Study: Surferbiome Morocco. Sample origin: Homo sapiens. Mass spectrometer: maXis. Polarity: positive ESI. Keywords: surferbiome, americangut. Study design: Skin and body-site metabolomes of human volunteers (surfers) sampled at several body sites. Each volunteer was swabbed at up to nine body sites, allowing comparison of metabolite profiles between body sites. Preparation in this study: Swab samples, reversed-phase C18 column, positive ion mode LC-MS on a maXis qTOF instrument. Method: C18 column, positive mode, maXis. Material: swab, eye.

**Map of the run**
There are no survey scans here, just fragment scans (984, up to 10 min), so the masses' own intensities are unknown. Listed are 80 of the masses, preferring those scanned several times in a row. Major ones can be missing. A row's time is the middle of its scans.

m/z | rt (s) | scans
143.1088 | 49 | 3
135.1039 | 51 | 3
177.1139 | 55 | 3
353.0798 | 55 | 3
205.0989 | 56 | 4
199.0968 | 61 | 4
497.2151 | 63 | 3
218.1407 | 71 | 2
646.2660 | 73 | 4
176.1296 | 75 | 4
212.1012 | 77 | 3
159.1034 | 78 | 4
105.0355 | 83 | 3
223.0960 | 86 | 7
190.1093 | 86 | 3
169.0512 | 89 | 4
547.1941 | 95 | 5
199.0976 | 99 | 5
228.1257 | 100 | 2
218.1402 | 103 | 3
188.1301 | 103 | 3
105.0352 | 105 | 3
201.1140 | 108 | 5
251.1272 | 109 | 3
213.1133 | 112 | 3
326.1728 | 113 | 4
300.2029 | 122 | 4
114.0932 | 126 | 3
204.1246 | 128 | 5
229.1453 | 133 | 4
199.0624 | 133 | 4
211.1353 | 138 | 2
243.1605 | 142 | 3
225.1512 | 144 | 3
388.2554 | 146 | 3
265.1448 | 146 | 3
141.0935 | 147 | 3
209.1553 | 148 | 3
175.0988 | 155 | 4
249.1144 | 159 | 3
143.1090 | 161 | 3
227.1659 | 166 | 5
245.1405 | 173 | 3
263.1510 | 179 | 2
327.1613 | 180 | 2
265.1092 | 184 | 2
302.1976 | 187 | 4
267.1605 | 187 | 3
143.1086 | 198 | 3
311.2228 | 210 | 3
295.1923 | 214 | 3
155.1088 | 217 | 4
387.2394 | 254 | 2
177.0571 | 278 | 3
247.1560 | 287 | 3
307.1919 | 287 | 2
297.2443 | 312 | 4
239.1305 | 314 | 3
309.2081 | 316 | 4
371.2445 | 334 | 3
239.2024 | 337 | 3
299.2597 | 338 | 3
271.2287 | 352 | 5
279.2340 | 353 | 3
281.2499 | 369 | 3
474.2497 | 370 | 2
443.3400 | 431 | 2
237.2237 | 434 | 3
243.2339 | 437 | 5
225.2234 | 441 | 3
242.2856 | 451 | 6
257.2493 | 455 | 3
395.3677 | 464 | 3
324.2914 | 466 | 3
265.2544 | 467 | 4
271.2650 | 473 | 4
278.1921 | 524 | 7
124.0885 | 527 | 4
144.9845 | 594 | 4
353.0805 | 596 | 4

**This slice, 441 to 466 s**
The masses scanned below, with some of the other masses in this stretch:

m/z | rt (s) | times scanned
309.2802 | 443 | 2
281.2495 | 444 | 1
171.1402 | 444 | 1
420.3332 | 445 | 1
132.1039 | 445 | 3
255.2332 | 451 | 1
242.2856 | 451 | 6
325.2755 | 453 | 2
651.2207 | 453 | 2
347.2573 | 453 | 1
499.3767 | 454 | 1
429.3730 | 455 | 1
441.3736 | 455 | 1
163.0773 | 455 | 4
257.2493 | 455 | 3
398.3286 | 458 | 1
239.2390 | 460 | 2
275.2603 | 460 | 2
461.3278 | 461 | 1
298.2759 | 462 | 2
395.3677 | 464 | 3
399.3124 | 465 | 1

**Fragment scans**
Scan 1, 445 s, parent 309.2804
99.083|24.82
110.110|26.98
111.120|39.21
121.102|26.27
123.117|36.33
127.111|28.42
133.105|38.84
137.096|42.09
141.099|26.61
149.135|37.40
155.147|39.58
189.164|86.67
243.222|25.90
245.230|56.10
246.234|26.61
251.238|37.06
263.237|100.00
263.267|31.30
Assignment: Best ion formula, uncertain: C20H37O2+. Much of the strong signal is not assigned to this ion.

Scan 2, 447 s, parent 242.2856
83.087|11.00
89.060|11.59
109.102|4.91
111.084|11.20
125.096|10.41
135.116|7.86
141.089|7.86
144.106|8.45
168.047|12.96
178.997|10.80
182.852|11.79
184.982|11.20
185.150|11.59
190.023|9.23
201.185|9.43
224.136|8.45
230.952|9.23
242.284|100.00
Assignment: Best ion formula, uncertain: C16H36N+. This scan alone may not settle the call.

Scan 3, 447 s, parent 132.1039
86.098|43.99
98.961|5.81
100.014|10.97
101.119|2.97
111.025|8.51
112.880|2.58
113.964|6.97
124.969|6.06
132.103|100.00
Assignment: Best ion formula, uncertain: C6H14NO2+.
Peak assignments: 86.098 = C5H12N+ (CH2O2 lost) | 132.103 = C6H14NO2+ (precursor)
Chance of each structure for C6H13NO2 [M+H]+: Leucine, CC(C)CC(N)C(=O)O (0.06) | Isoleucine, CCC(C)C(N)C(=O)O (0.05) | none of these (0.89)

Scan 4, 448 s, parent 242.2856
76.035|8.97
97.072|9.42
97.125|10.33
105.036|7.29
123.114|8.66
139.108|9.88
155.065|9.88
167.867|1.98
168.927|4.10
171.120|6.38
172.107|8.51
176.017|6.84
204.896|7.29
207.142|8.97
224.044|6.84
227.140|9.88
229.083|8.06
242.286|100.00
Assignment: Best ion formula, uncertain: C16H36N+. This scan alone may not settle the call.

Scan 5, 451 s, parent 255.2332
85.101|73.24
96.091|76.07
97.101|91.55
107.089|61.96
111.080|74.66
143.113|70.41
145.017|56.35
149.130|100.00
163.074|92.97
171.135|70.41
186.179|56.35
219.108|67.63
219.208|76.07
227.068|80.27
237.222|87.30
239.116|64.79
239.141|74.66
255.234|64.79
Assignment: Best ion formula, uncertain: C16H31O2+. Much of the strong signal is not assigned to this ion.

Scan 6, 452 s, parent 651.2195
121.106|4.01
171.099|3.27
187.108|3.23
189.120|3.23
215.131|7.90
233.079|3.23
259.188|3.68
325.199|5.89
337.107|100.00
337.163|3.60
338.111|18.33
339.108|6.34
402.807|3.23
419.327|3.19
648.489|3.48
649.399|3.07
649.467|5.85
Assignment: Best ion formula, uncertain: C36H36NaO10+. This scan alone may not settle the call.
Peak assignments: 215.131 = C11H19O4+

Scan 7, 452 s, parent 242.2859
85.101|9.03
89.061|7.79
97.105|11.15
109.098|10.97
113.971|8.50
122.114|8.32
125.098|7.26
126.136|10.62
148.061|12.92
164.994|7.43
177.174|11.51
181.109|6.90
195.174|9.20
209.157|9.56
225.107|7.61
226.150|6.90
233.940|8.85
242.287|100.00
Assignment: Best ion formula, uncertain: C16H36N+.

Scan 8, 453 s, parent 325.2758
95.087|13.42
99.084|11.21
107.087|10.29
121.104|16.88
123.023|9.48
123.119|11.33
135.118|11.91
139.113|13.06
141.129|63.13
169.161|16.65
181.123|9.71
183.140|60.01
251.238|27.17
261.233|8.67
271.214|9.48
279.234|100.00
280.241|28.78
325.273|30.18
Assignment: Best ion formula, uncertain: C20H37O3+.
Peak assignments: 95.087 = C7H11+ | 107.087 = C8H11+ | 123.119 = C9H15+ | 135.118 = C10H15+ | 139.113 = C9H15O+ | 141.129 = C9H17O+ | 169.161 = C11H21O+ | 181.123 = C11H17O2+ | 183.140 = C11H19O2+ | 251.238 = C17H31O+ (C3H6O2 lost) | 279.234 = C18H31O2+ (C2H6O lost) | 325.273 = C20H37O3+ (precursor)

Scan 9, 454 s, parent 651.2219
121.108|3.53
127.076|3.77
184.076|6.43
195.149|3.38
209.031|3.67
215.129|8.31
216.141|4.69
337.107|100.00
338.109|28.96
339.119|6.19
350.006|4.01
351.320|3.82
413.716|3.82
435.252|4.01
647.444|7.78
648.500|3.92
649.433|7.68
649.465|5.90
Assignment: Best ion formula, uncertain: C36H36NaO10+. This scan alone may not settle the call.

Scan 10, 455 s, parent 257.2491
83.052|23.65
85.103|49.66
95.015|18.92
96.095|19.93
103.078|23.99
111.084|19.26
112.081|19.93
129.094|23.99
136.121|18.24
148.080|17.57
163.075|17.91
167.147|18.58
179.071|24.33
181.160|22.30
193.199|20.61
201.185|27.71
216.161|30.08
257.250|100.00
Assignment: Best ion formula, uncertain: C16H33O2+.

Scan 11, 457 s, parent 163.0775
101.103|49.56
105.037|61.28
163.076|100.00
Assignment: Ion formula C10H11O2+; adduct and structure open. This scan alone may not settle the call.

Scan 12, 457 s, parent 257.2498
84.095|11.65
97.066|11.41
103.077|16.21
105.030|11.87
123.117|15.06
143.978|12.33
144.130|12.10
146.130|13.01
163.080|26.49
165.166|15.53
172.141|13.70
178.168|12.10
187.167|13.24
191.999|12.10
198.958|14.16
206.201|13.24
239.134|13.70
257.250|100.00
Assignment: Best ion formula, uncertain: C16H33O2+.

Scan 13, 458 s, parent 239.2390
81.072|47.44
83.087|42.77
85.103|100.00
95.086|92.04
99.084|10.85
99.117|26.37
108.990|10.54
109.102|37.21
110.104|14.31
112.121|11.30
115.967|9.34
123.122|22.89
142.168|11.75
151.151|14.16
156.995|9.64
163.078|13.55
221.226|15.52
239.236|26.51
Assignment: [M+H-H2O]+ of C16H32O2; a weak lead is Palmitic acid, CCCCCCCCCCCCCCCC(=O)O or something close to it.
Peak assignments: 81.072 = C6H9+ | 83.087 = C6H11+ | 85.103 = C6H13+ | 95.086 = C7H11+ | 99.117 = C7H15+ | 109.102 = C8H13+ | 221.226 = C16H29+ (H2O lost) | 239.236 = C16H31O+ (precursor)

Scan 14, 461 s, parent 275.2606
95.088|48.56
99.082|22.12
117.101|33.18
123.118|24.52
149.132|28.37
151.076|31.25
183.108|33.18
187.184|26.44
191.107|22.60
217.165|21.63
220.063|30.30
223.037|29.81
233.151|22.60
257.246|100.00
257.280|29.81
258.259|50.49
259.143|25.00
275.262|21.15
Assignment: Ion formula C16H35O3+; adduct and structure open. This scan alone may not settle the call. Much of the strong signal is not assigned to this ion.

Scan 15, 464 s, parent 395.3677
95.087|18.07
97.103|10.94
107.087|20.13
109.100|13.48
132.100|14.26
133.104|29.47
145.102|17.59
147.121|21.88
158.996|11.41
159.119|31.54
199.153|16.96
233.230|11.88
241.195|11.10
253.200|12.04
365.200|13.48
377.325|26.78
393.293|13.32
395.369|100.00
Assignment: Best ion formula, uncertain: C29H47+. This spectrum alone may not be enough to confirm it.

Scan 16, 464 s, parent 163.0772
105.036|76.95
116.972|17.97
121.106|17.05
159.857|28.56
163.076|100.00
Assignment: Ion formula C10H11O2+; adduct and structure open. This scan alone may not settle the call. Much of the strong signal is not assigned to this ion.

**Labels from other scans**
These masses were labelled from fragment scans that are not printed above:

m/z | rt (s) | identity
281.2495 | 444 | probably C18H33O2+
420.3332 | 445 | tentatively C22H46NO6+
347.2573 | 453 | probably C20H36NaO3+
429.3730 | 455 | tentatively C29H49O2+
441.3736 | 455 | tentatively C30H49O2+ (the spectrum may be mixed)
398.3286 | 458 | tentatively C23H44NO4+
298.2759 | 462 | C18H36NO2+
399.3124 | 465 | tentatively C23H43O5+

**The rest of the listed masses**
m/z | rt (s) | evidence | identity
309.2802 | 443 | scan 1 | tentatively C20H37O2+ (the spectrum may be mixed)
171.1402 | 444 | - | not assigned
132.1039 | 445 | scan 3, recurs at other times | tentatively C6H14NO2+ (perhaps background, or a peak's tail)
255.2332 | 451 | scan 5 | tentatively C16H31O2+ (the spectrum may be mixed)
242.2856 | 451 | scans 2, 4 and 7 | tentatively C16H36N+
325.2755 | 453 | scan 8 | tentatively C20H37O3+
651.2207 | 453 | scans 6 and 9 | tentatively C36H36NaO10+
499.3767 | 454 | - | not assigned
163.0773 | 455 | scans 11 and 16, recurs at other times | probably C10H11O2+ (perhaps background, or a peak's tail)
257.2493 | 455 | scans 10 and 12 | tentatively C16H33O2+
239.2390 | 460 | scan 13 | tentatively Palmitic acid or an isomer, C16H32O2 [M+H-H2O]+
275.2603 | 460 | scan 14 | probably C16H35O3+ (the spectrum may be mixed)
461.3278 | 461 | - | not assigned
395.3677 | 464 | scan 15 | tentatively C29H47+